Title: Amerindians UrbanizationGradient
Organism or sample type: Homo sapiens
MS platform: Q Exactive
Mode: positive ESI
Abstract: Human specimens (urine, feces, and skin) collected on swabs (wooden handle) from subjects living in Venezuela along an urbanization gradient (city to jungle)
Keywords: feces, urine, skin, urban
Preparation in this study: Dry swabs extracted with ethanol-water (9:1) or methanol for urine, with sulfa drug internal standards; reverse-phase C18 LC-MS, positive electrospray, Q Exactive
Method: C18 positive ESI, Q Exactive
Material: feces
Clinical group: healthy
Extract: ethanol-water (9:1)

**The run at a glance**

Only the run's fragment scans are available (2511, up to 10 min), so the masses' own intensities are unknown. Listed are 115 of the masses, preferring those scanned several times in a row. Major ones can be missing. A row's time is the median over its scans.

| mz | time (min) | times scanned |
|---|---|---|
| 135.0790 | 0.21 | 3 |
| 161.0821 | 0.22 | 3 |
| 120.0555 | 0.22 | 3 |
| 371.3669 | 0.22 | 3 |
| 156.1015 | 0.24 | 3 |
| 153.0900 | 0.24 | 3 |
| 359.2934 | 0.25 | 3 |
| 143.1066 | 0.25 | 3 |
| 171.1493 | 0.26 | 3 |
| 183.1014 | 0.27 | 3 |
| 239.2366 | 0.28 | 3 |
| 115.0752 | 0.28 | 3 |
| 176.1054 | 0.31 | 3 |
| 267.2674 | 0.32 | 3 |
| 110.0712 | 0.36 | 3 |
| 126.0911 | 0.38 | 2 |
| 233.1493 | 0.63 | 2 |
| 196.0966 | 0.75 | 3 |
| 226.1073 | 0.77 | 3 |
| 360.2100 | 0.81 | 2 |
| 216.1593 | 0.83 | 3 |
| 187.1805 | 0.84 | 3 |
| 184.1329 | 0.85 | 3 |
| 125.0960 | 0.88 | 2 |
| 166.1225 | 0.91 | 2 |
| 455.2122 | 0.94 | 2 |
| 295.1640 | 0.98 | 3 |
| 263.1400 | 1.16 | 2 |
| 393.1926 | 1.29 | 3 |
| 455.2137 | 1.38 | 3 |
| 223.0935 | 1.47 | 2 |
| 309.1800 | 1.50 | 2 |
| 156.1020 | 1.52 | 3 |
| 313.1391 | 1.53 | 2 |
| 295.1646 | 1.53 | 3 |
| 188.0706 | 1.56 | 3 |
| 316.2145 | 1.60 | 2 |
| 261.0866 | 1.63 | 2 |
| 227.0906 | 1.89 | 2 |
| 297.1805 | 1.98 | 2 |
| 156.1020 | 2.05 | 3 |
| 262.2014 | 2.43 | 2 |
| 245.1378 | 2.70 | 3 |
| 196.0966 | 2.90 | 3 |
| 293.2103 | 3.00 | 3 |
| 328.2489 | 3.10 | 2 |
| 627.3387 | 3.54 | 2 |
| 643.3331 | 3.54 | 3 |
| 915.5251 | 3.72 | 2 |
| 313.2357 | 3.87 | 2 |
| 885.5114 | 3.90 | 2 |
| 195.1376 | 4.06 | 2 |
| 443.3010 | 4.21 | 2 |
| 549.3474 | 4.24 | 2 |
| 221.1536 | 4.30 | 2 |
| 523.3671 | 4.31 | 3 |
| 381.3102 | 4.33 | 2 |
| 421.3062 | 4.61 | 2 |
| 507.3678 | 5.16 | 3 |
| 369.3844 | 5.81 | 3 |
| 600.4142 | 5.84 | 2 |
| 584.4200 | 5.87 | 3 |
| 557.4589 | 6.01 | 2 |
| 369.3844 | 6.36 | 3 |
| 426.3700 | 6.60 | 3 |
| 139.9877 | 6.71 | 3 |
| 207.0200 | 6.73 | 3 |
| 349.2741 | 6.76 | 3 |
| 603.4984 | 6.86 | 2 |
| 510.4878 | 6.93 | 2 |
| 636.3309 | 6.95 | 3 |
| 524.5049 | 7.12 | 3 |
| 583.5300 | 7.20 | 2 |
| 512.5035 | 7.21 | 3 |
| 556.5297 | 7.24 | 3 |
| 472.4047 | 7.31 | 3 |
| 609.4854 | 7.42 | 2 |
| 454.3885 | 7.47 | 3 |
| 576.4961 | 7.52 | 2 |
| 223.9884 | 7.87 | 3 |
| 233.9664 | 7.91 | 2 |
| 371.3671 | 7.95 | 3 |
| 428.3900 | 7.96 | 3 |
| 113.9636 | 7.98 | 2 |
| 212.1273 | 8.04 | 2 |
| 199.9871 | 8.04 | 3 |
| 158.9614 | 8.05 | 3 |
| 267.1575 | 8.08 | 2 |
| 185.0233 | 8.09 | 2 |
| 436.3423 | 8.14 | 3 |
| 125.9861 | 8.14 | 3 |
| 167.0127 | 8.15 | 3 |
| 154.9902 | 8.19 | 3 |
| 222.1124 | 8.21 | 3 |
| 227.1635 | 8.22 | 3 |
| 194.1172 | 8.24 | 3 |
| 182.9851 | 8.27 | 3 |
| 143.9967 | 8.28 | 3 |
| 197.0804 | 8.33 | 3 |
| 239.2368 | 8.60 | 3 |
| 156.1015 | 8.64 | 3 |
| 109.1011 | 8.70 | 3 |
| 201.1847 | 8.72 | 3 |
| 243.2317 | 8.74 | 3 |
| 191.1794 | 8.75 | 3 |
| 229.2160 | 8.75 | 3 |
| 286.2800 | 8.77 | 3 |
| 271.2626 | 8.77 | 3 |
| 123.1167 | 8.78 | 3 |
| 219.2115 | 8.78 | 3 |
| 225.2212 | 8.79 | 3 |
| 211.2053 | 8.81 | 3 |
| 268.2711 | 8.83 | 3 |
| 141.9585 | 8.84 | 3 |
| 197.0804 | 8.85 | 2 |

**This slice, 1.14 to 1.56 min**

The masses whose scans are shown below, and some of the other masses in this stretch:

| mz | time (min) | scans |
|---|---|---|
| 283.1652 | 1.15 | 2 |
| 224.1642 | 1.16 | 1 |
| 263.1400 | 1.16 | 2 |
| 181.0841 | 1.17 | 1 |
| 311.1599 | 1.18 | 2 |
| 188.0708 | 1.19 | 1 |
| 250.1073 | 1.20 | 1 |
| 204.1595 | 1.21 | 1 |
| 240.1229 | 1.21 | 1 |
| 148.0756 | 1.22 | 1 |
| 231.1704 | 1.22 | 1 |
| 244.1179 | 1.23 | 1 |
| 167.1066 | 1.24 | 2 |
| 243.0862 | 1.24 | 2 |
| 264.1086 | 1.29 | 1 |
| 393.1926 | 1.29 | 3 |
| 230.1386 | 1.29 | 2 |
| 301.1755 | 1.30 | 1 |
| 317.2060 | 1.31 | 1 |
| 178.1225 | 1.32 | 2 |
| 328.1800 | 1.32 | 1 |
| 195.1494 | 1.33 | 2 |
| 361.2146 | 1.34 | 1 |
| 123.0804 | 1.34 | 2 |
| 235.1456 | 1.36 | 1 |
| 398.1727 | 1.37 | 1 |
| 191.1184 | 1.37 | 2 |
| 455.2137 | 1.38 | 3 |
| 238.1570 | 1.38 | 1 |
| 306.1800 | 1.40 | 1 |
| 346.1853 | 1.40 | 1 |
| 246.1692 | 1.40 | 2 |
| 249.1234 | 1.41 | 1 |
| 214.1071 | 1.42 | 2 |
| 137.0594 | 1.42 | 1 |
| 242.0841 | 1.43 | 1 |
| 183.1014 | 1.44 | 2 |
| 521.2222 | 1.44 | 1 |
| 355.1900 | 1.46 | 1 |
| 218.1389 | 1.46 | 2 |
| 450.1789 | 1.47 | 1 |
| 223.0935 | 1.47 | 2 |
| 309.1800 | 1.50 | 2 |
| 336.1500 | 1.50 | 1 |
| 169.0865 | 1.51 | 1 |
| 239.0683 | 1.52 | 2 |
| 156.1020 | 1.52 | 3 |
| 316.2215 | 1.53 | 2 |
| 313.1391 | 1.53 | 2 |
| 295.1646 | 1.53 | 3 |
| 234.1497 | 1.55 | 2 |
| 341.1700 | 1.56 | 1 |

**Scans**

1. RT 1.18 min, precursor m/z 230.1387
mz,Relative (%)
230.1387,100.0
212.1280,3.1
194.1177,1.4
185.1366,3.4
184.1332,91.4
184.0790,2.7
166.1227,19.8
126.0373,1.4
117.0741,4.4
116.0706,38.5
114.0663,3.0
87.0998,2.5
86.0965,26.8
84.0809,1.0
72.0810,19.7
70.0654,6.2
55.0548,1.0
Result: Likely formula C11H19NO4 ([M+H]+, ion C11H20NO4+). Confidence 0.98. Class: Carboxylic acids and derivatives.
Assigned peaks:
- 70.0654 = C4H8N+ (loss of C7H12O4)
- 72.0810 = C4H10N+ (loss of C7H10O4)
- 86.0965 = C5H12N+ (loss of C6H8O4)
- 116.0706 = C5H10NO2+ (loss of C6H10O2)
- 166.1227 = C10H16NO+ (loss of CH2O2 + H2O)
- 184.1332 = C10H18NO2+ (loss of CH2O2)
- 230.1387 = C11H20NO4+ precursor

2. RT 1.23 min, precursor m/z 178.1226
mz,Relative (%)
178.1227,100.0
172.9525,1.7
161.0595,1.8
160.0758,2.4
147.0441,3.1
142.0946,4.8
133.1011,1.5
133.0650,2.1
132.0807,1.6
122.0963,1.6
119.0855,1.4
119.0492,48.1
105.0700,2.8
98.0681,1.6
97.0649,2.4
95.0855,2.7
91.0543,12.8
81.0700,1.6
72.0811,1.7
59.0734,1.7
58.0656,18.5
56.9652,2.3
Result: Composition C11H16NO+; not identified further. Confidence 1.00.
Assigned peaks:
- 58.0656 = C3H8N+ (loss of C8H8O)
- 91.0543 = C7H7+ (loss of C4H9NO)
- 95.0855 = C7H11+ (loss of C4H5NO)
- 97.0649 = C6H9O+ (loss of C5H7N)
- 105.0700 = C8H9+ (loss of C3H7NO)
- 119.0492 = C8H7O+ (loss of C3H9N)
- 133.0650 = C9H9O+ (loss of C2H7N)
- 178.1227 = C11H16NO+ precursor
Possible structures for C11H16NO [M]+ (probability):
- (2-formylphenyl)methyl-trimethylazanium, C[N+](C)(C)Cc1ccccc1C=O (0.16)
- trimethyl(phenacyl)azanium, C[N+](C)(C)CC(=O)c1ccccc1 (0.09)
- (3-formylphenyl)methyl-trimethylazanium, C[N+](C)(C)Cc1cccc(C=O)c1 (0.06)
- other (0.69)

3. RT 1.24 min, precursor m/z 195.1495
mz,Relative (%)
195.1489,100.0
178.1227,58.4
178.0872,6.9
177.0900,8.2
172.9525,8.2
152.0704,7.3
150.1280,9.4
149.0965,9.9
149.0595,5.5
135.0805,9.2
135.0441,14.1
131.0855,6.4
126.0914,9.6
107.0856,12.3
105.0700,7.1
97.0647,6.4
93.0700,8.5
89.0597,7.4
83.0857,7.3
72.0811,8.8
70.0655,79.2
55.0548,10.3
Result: Tentative composition C11H19N2O+. Confidence 0.74.
Assigned peaks:
- 55.0548 = C4H7+ (loss of C7H12N2O)
- 70.0655 = C4H8N+ (loss of C7H11NO)
- 72.0811 = C4H10N+ (loss of C7H9NO)
- 83.0857 = C6H11+ (loss of C5H8N2O)
- 93.0700 = C7H9+ (loss of C4H10N2O)
- 97.0647 = C6H9O+ (loss of C5H10N2)
- 105.0700 = C8H9+ (loss of C3H10N2O)
- 107.0856 = C8H11+ (loss of C3H8N2O)
- 126.0914 = C7H12NO+ (loss of C4H7N)
- 131.0855 = C10H11+
- 135.0805 = C9H11O+ (loss of C2H8N2)
- 149.0965 = C10H13O+ (loss of CH6N2)
- 150.1280 = C10H16N+ (loss of CH3NO)
- 178.1227 = C11H16NO+ (loss of NH3)
- 195.1489 = C11H19N2O+ precursor

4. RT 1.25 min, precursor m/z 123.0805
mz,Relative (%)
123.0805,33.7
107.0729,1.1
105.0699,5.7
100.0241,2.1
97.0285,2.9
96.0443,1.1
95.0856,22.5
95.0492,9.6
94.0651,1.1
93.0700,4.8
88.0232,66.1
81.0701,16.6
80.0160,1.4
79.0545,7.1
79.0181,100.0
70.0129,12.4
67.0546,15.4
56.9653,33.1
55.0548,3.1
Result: Likely formula C8H10O ([M+H]+, ion C8H11O+). Confidence 0.98.
Assigned peaks:
- 67.0546 = C5H7+ (loss of C3H4O)
- 79.0181 = C5H3O+ (loss of C3H8)
- 79.0545 = C6H7+ (loss of C2H4O)
- 81.0701 = C6H9+ (loss of C2H2O)
- 93.0700 = C7H9+ (loss of CH2O)
- 95.0492 = C6H7O+ (loss of C2H4)
- 95.0856 = C7H11+ (loss of CO)
- 105.0699 = C8H9+ (loss of H2O)
- 123.0805 = C8H11O+ precursor

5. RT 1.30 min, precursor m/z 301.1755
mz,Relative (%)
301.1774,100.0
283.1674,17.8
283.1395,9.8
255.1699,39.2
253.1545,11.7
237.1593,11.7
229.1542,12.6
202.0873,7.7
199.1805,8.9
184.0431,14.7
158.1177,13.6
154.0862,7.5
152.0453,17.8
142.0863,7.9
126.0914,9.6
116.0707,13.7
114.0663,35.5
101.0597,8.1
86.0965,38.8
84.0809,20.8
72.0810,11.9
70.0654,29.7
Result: Composition C14H25N2O5+; not identified further. Confidence 0.96.
Assigned peaks:
- 70.0654 = C4H8N+
- 72.0810 = C4H10N+
- 84.0809 = C5H10N+
- 86.0965 = C5H12N+
- 101.0597 = C5H9O2+
- 116.0707 = C5H10NO2+ (loss of C9H15NO3)
- 126.0914 = C7H12NO+ (loss of C7H13NO4)
- 142.0863 = C7H12NO2+ (loss of C7H13NO3)
- 154.0862 = C8H12NO2+ (loss of C6H13NO3)
- 158.1177 = C8H16NO2+ (loss of C6H9NO3)
- 199.1805 = C11H23N2O+ (loss of C3H2O4)
- 202.0873 = C12H12NO2+
- 229.1542 = C11H21N2O3+ (loss of C3H4O2)
- 237.1593 = C13H21N2O2+ (loss of CH2O2 + H2O)
- 253.1545 = C13H21N2O3+ (loss of CH4O2)
- 255.1699 = C13H23N2O3+ (loss of CH2O2)
- 283.1395 = C14H21NO5+•
- 283.1674 = C14H23N2O4+ (loss of H2O)
- 301.1774 = C14H25N2O5+ precursor
Possible structures for C14H24N2O5 [M+H]+ (probability):
- CC(C)CC(NC(C)C(=O)N1CCCC1C(=O)O)C(=O)O (0.10)
- other (0.90)

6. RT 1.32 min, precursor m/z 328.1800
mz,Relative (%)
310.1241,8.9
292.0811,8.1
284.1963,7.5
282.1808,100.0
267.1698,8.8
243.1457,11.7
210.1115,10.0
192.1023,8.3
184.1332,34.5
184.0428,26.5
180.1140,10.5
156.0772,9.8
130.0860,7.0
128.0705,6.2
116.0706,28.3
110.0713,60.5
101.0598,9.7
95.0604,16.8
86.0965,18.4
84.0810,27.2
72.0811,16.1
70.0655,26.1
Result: By mass alone: 116.0706 C5H10NO2+, 95.0604 C5H7N2+, 86.0965 C5H12N+, 84.0810 C5H10N+, 72.0811 C4H10N+, 70.0655 C4H8N+.

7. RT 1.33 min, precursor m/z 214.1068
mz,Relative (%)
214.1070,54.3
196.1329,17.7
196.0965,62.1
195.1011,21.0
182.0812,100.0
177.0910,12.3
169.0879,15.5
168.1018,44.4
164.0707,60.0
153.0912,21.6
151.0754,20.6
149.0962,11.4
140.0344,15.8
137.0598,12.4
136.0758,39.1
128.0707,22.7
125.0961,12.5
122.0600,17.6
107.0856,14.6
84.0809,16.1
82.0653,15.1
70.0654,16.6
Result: Composition C10H16NO4+; not identified further. Confidence 1.00.
Assigned peaks:
- 70.0654 = C4H8N+ (loss of C6H8O4)
- 82.0653 = C5H8N+ (loss of C5H8O4)
- 84.0809 = C5H10N+ (loss of C5H6O4)
- 107.0856 = C8H11+ (loss of C2H5NO4)
- 122.0600 = C7H8NO+ (loss of C3H8O3)
- 125.0961 = C8H13O+ (loss of C2H3NO3)
- 128.0707 = C6H10NO2+ (loss of C4H6O2)
- 136.0758 = C8H10NO+ (loss of C2H6O3)
- 137.0598 = C8H9O2+ (loss of C2H7NO2)
- 140.0344 = C6H6NO3+ (loss of C4H10O)
- 151.0754 = C9H11O2+ (loss of CH5NO2)
- 153.0912 = C9H13O2+ (loss of CH3NO2)
- 164.0707 = C9H10NO2+
- 168.1018 = C9H14NO2+ (loss of CH2O2)
- 182.0812 = C9H12NO3+ (loss of CH4O)
- 196.0965 = C10H14NO3+ (loss of H2O)
- 214.1070 = C10H16NO4+ precursor

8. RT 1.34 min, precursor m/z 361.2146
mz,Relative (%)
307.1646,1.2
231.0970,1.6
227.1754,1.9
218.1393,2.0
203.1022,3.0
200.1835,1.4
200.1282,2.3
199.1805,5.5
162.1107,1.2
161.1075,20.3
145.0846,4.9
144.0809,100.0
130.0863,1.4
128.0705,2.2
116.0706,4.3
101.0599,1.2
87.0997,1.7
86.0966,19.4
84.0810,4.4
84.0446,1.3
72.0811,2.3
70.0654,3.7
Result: Likely formula C20H28N2O4 ([M+H]+, ion C20H29N2O4+). Confidence 0.93.
Assigned peaks:
- 84.0810 = C5H10N+
- 86.0966 = C5H12N+
- 116.0706 = C5H10NO2+
- 144.0809 = C10H10N+
- 161.1075 = C10H13N2+
- 199.1805 = C11H23N2O+ (loss of C9H6O3)
Possible structures for C20H28N2O4 [M+H]+ (probability):
- O=C(CCCCCCCC(O)C(=O)O)NCCc1c[nH]c2ccccc12 (in silico) (0.14)
- O=C(O)CCCCCCC(O)CC(=O)NCCc1c[nH]c2ccccc12 (in silico) (0.05)
- other (0.81)

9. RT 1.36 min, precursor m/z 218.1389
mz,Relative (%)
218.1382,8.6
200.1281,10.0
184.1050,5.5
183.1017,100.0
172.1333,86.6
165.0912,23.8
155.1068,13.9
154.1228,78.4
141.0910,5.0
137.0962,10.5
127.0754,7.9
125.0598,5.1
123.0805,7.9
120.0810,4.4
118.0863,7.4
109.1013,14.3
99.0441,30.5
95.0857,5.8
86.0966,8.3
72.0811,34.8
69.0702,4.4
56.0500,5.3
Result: Composition C10H20NO4+; not identified further. Confidence 1.00. Class: Carboxylic acids and derivatives.
Assigned peaks:
- 56.0500 = C3H6N+ (loss of C7H14O4)
- 69.0702 = C5H9+ (loss of C5H11NO4)
- 72.0811 = C4H10N+ (loss of C6H10O4)
- 86.0966 = C5H12N+ (loss of C5H8O4)
- 95.0857 = C7H11+ (loss of C3H9NO4)
- 99.0441 = C5H7O2+ (loss of C5H13NO2)
- 109.1013 = C8H13+ (loss of C2H7NO4)
- 118.0863 = C5H12NO2+ (loss of C5H8O2)
- 120.0810 = C8H10N+
- 123.0805 = C8H11O+
- 125.0598 = C7H9O2+
- 127.0754 = C7H11O2+ (loss of C3H9NO2)
- 137.0962 = C9H13O+
- 141.0910 = C8H13O2+ (loss of C2H7NO2)
- 154.1228 = C9H16NO+ (loss of CH2O2 + H2O)
- 155.1068 = C9H15O2+ (loss of CH5NO2)
- 165.0912 = C10H13O2+ (loss of 2 H2O + NH3)
- 172.1333 = C9H18NO2+ (loss of CH2O2)
- 183.1017 = C10H15O3+ (loss of H2O + NH3)
- 200.1281 = C10H18NO3+ (loss of H2O)
- 218.1382 = C10H20NO4+ precursor

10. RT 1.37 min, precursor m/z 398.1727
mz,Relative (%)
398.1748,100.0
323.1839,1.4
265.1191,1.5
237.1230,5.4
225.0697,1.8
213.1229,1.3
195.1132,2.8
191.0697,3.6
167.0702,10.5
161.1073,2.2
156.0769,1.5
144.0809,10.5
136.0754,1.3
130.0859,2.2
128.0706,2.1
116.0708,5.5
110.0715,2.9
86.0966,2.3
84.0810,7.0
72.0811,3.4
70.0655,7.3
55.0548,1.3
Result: By mass alone: 161.1073 C10H13N2+, 144.0809 C10H10N+, 116.0708 C5H10NO2+, 86.0966 C5H12N+, 84.0810 C5H10N+, 72.0811 C4H10N+, 70.0655 C4H8N+, 55.0548 C4H7+.

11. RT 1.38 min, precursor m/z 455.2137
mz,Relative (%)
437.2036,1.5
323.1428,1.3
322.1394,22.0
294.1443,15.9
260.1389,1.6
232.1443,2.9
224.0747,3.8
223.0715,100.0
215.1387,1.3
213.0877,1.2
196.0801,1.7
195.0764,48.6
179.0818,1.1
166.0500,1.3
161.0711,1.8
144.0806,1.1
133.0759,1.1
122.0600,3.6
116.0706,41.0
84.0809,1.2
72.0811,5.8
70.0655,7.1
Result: Tentative composition C20H31N4O8+. The call may need more than this one scan. Confidence 0.69.
Assigned peaks:
- 70.0655 = C4H8N+
- 72.0811 = C4H10N+
- 116.0706 = C5H10NO2+
- 195.0764 = C9H11N2O3+
- 223.0715 = C10H11N2O4+
- 294.1443 = C14H20N3O4+ (loss of C6H11NO4)
- 322.1394 = C15H20N3O5+ (loss of C5H11NO3)

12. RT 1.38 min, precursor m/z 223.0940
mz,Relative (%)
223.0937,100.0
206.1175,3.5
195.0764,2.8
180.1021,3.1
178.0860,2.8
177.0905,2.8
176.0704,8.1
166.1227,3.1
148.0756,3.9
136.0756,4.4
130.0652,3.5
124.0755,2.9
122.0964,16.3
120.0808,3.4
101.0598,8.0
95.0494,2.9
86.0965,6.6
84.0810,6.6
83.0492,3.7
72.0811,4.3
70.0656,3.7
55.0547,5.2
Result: By mass alone: 130.0652 C9H8N+, 120.0808 C8H10N+, 86.0965 C5H12N+, 84.0810 C5H10N+, 72.0811 C4H10N+, 70.0656 C4H8N+, 55.0547 C4H7+.

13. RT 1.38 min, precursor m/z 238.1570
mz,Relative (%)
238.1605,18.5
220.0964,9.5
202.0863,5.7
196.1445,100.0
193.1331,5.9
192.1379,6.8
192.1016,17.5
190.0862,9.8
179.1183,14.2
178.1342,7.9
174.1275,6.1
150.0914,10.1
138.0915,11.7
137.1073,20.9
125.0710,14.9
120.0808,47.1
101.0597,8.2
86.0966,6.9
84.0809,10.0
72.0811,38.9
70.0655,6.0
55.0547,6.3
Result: Likely formula C12H19N3O2 ([M+H]+, ion C12H20N3O2+). Confidence 0.75.
Assigned peaks:
- 55.0547 = C4H7+ (loss of C8H13N3O2)
- 70.0655 = C4H8N+ (loss of C8H12N2O2)
- 72.0811 = C4H10N+ (loss of C8H10N2O2)
- 84.0809 = C5H10N+ (loss of C7H10N2O2)
- 86.0966 = C5H12N+ (loss of C7H8N2O2)
- 101.0597 = C5H9O2+ (loss of C7H11N3)
- 120.0808 = C8H10N+ (loss of C4H10N2O2)
- 125.0710 = C6H9N2O+ (loss of C6H11NO)
- 137.1073 = C8H13N2+ (loss of C4H7NO2)
- 138.0915 = C8H12NO+ (loss of C4H8N2O)
- 150.0914 = C9H12NO+ (loss of C3H8N2O)
- 178.1342 = C10H16N3+ (loss of C2H4O2)
- 179.1183 = C10H15N2O+ (loss of C2H5NO)
- 192.1016 = C11H14NO2+ (loss of CH6N2)
- 193.1331 = C11H17N2O+ (loss of CH3NO)
- 196.1445 = C10H18N3O+ (loss of C2H2O)

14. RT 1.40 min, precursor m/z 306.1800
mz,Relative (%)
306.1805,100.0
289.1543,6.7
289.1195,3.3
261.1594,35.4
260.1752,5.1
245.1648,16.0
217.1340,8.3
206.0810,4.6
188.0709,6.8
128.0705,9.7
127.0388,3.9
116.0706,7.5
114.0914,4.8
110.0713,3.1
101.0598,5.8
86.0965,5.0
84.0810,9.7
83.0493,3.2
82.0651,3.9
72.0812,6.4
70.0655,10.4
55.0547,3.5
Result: Tentative composition C16H24N3O3+. This ion alone may not settle the call. Confidence 0.77.
Assigned peaks:
- 55.0547 = C4H7+
- 70.0655 = C4H8N+
- 72.0812 = C4H10N+
- 82.0651 = C5H8N+
- 83.0493 = C5H7O+
- 84.0810 = C5H10N+
- 86.0965 = C5H12N+
- 101.0598 = C5H9O2+
- 110.0713 = C5H8N3+ (loss of C11H16O3)
- 114.0914 = C6H12NO+ (loss of C10H12N2O2)
- 116.0706 = C5H10NO2+ (loss of C11H14N2O)
- 127.0388 = C6H7O3+ (loss of C10H17N3)
- 128.0705 = C6H10NO2+ (loss of C10H14N2O)
- 188.0709 = C11H10NO2+ (loss of C5H14N2O)
- 206.0810 = C11H12NO3+ (loss of C5H12N2)
- 217.1340 = C13H17N2O+ (loss of C3H7NO2)
- 245.1648 = C15H21N2O+ (loss of CH3NO2)
- 260.1752 = C15H22N3O+ (loss of CH2O2)
- 261.1594 = C15H21N2O2+ (loss of CH3NO)
- 289.1543 = C16H21N2O3+ (loss of NH3)
- 306.1805 = C16H24N3O3+ precursor

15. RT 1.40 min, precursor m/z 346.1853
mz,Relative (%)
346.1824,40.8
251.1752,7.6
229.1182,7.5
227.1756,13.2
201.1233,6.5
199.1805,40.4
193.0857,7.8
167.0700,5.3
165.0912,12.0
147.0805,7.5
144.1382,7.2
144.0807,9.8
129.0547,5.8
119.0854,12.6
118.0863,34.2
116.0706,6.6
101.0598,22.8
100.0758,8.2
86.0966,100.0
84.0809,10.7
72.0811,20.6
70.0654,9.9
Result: Likely formula C16H27NO7 ([M+H]+, ion C16H28NO7+). Confidence 0.85. Class: Fatty Acyls. A better scan would help confirm this.
Assigned peaks:
- 70.0654 = C4H8N+
- 72.0811 = C4H10N+
- 84.0809 = C5H10N+
- 86.0966 = C5H12N+
- 100.0758 = C5H10NO+
- 101.0598 = C5H9O2+
- 116.0706 = C5H10NO2+
- 118.0863 = C5H12NO2+
- 119.0854 = C9H11+
- 129.0547 = C6H9O3+
- 144.0807 = C10H10N+
- 144.1382 = C8H18NO+
- 147.0805 = C10H11O+
- 165.0912 = C10H13O2+ (loss of C6H15NO5)
- 167.0700 = C9H11O3+ (loss of C7H17NO4)
- 346.1824 = C16H28NO7+ precursor

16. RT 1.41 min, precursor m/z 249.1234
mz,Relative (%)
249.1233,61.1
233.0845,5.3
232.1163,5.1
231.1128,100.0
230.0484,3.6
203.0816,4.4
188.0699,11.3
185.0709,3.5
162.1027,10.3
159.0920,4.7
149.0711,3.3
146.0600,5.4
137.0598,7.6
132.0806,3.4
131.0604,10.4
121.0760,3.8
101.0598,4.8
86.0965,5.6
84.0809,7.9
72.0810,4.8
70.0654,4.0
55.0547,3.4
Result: Likely formula C13H16N2O3 ([M+H]+, ion C13H17N2O3+). Confidence 0.78.
Assigned peaks:
- 72.0810 = C4H10N+ (loss of C9H7NO3)
- 84.0809 = C5H10N+ (loss of C8H7NO3)
- 86.0965 = C5H12N+ (loss of C8H5NO3)
- 101.0598 = C5H9O2+ (loss of C8H8N2O)
- 131.0604 = C8H7N2+ (loss of C5H10O3)
- 137.0598 = C8H9O2+ (loss of C5H8N2O)
- 146.0600 = C9H8NO+ (loss of C4H9NO2)
- 159.0920 = C10H11N2+ (loss of C3H6O3)
- 188.0699 = C11H10NO2+ (loss of C2H7NO)
- 203.0816 = C11H11N2O2+ (loss of C2H6O)
- 231.1128 = C13H15N2O2+ (loss of H2O)
- 249.1233 = C13H17N2O3+ precursor

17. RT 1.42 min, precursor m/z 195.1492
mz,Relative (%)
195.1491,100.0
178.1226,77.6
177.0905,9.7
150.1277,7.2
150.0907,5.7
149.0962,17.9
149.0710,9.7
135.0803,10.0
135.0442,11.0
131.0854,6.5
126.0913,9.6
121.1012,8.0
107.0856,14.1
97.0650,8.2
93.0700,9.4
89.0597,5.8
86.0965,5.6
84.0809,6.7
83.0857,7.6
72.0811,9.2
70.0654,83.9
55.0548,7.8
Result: Tentative composition C11H19N2O+. Confidence 0.74.
Assigned peaks:
- 55.0548 = C4H7+ (loss of C7H12N2O)
- 70.0654 = C4H8N+ (loss of C7H11NO)
- 72.0811 = C4H10N+ (loss of C7H9NO)
- 83.0857 = C6H11+ (loss of C5H8N2O)
- 84.0809 = C5H10N+ (loss of C6H9NO)
- 86.0965 = C5H12N+ (loss of C6H7NO)
- 93.0700 = C7H9+ (loss of C4H10N2O)
- 97.0650 = C6H9O+ (loss of C5H10N2)
- 107.0856 = C8H11+ (loss of C3H8N2O)
- 126.0913 = C7H12NO+ (loss of C4H7N)
- 131.0854 = C10H11+
- 135.0803 = C9H11O+ (loss of C2H8N2)
- 149.0962 = C10H13O+ (loss of CH6N2)
- 150.0907 = C9H12NO+ (loss of C2H7N)
- 150.1277 = C10H16N+ (loss of CH3NO)
- 178.1226 = C11H16NO+ (loss of NH3)
- 195.1491 = C11H19N2O+ precursor

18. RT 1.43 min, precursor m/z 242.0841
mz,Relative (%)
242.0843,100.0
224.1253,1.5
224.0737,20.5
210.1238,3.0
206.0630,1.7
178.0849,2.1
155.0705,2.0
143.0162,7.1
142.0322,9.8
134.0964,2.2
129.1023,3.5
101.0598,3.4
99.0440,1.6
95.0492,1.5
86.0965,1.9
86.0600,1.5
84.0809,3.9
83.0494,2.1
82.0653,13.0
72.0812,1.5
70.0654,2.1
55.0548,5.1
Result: Formula candidates: C11H16NO3S+, score 0.83. The first would be C11H15NO3S as [M+H]+. Under C11H16NO3S+: peaks explained: 224.0737 C11H14NO2S+, 206.0630 C11H12NOS+, 178.0849 C10H12NO2+, 155.0705 C8H11O3+, 143.0162 C6H7O2S+, 142.0322 C6H8NOS+, 134.0964 C9H12N+, 101.0598 C5H9O2+, 99.0440 C5H7O2+, 95.0492 C6H7O+, 86.0965 C5H12N+, 86.0600 C4H8NO+, 84.0809 C5H10N+, 83.0494 C5H7O+, 82.0653 C5H8N+, 72.0812 C4H10N+, 70.0654 C4H8N+, 55.0548 C4H7+. Mass differences fit H2O to 224.0737.

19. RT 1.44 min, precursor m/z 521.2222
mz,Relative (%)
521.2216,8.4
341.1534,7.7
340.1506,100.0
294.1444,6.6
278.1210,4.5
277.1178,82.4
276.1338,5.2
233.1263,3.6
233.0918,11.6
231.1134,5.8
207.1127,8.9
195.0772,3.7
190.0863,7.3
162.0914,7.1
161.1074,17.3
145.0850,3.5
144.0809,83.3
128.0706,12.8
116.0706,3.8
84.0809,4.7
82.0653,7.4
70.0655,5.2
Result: By mass alone: 144.0809 C10H10N+, 82.0653 C5H8N+, 70.0655 C4H8N+.

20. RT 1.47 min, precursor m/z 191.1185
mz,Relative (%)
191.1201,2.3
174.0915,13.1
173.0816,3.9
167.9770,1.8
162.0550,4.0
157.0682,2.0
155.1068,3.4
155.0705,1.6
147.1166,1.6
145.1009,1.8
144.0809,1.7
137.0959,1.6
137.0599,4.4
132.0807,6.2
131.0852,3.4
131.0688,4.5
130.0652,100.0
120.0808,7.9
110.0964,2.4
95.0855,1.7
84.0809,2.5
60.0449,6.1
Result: Likely formula C11H14N2O ([M+H]+, ion C11H15N2O+). Confidence 0.85. Class: Indoles and derivatives.
Assigned peaks:
- 60.0449 = C2H6NO+ (loss of C9H9N)
- 120.0808 = C8H10N+ (loss of C3H5NO)
- 130.0652 = C9H8N+ (loss of C2H7NO)
- 132.0807 = C9H10N+ (loss of C2H5NO)
- 174.0915 = C11H12NO+ (loss of NH3)
- 191.1201 = C11H15N2O+ precursor
Possible structures for C11H14N2O [M+H]+ (probability):
- Tryptophanol, NC(CO)Cc1c[nH]c2ccccc12 (0.15)
- other (0.85)

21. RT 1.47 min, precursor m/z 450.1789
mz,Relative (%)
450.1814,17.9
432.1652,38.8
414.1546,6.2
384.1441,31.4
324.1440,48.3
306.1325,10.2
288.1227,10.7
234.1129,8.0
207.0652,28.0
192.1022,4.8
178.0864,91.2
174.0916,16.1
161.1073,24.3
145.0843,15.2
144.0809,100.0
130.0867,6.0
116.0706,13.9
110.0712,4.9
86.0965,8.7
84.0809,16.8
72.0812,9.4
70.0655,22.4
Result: By mass alone: 144.0809 C10H10N+, 116.0706 C5H10NO2+, 86.0965 C5H12N+, 84.0809 C5H10N+, 72.0812 C4H10N+, 70.0655 C4H8N+.

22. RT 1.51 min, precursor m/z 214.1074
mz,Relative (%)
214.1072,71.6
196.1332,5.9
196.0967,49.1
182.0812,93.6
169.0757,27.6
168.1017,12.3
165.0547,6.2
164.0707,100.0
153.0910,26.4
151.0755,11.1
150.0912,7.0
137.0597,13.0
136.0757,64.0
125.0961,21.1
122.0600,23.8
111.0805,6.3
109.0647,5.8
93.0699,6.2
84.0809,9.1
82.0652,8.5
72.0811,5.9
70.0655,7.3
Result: Likely formula C10H15NO4 ([M+H]+, ion C10H16NO4+). Confidence 0.94.
Assigned peaks:
- 70.0655 = C4H8N+ (loss of C6H8O4)
- 72.0811 = C4H10N+ (loss of C6H6O4)
- 82.0652 = C5H8N+ (loss of C5H8O4)
- 84.0809 = C5H10N+ (loss of C5H6O4)
- 93.0699 = C7H9+ (loss of C3H7NO4)
- 109.0647 = C7H9O+ (loss of C3H7NO3)
- 111.0805 = C7H11O+ (loss of C3H5NO3)
- 122.0600 = C7H8NO+ (loss of C3H8O3)
- 125.0961 = C8H13O+ (loss of C2H3NO3)
- 136.0757 = C8H10NO+ (loss of C2H6O3)
- 137.0597 = C8H9O2+ (loss of C2H7NO2)
- 150.0912 = C9H12NO+ (loss of CH2O2 + H2O)
- 151.0755 = C9H11O2+ (loss of CH5NO2)
- 153.0910 = C9H13O2+ (loss of CH3NO2)
- 164.0707 = C9H10NO2+
- 165.0547 = C9H9O3+
- 168.1017 = C9H14NO2+ (loss of CH2O2)
- 182.0812 = C9H12NO3+ (loss of CH4O)
- 196.0967 = C10H14NO3+ (loss of H2O)
- 214.1072 = C10H16NO4+ precursor

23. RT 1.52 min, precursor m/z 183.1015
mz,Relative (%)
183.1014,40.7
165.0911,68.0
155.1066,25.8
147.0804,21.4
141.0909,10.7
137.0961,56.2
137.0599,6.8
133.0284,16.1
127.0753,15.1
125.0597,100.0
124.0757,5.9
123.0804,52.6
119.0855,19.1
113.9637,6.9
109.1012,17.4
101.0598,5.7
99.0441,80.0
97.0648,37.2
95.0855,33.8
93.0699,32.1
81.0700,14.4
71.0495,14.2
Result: Composition C10H15O3+; not identified further. Confidence 1.00.
Assigned peaks:
- 71.0495 = C4H7O+ (loss of C6H8O2)
- 81.0700 = C6H9+ (loss of C4H6O3)
- 93.0699 = C7H9+ (loss of C3H6O3)
- 95.0855 = C7H11+ (loss of C3H4O3)
- 97.0648 = C6H9O+ (loss of C4H6O2)
- 99.0441 = C5H7O2+ (loss of C5H8O)
- 101.0598 = C5H9O2+ (loss of C5H6O)
- 109.1012 = C8H13+ (loss of C2H2O3)
- 119.0855 = C9H11+ (loss of CH2O2 + H2O)
- 123.0804 = C8H11O+ (loss of C2H4O2)
- 125.0597 = C7H9O2+ (loss of C3H6O)
- 127.0753 = C7H11O2+ (loss of C3H4O)
- 137.0599 = C8H9O2+ (loss of C2H6O)
- 137.0961 = C9H13O+ (loss of CH2O2)
- 141.0909 = C8H13O2+ (loss of C2H2O)
- 147.0804 = C10H11O+ (loss of 2 H2O)
- 155.1066 = C9H15O2+ (loss of CO)
- 165.0911 = C10H13O2+ (loss of H2O)
- 183.1014 = C10H15O3+ precursor

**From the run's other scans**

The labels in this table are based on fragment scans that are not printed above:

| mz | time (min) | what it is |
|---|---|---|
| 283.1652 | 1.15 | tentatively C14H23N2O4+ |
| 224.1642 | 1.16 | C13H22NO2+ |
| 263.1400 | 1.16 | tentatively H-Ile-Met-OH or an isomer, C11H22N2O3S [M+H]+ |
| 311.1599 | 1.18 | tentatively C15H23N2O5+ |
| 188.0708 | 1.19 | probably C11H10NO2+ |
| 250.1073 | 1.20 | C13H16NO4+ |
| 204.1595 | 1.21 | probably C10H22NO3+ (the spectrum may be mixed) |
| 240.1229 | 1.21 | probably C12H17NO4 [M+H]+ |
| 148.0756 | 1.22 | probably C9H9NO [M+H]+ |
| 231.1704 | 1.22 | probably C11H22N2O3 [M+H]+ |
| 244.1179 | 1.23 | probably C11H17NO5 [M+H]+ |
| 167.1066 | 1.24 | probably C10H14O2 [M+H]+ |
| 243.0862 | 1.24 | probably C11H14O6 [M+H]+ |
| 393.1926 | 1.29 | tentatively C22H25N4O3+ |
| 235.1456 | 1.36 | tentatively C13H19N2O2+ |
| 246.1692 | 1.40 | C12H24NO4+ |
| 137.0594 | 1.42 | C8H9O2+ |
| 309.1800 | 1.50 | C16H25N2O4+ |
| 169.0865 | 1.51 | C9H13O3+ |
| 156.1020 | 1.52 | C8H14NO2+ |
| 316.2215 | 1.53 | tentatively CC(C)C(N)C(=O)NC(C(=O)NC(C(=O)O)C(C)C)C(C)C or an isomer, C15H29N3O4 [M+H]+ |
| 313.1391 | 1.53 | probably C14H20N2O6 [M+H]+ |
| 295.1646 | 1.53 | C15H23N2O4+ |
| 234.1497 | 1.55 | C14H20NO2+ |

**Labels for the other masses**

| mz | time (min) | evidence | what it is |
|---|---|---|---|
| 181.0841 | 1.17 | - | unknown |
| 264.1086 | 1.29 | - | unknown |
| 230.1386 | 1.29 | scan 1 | probably C11H19NO4 [M+H]+ |
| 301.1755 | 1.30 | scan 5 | C14H25N2O5+ |
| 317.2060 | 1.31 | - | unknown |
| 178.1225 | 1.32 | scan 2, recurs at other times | C11H16NO+ (perhaps background, or a peak's tail) |
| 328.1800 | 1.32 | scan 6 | unknown |
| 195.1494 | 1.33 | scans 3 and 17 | tentatively C11H19N2O+ |
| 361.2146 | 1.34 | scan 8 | probably C20H28N2O4 [M+H]+ |
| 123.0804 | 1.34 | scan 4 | probably C8H10O [M+H]+ |
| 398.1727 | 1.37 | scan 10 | unknown |
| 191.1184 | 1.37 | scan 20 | probably C11H14N2O [M+H]+ |
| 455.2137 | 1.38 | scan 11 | tentatively C20H31N4O8+ |
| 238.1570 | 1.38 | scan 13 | probably C12H19N3O2 [M+H]+ |
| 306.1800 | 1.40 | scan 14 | tentatively C16H24N3O3+ |
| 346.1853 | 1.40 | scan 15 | probably C16H27NO7 [M+H]+ |
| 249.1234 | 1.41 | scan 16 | probably C13H16N2O3 [M+H]+ |
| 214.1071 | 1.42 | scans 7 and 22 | probably C10H15NO4 [M+H]+ |
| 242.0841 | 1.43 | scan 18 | unknown |
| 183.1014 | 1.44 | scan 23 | C10H15O3+ |
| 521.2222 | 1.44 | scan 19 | unknown |
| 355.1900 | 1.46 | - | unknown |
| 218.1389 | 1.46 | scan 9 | C10H20NO4+ |
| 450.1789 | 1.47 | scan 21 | unknown |
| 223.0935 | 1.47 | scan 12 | unknown |
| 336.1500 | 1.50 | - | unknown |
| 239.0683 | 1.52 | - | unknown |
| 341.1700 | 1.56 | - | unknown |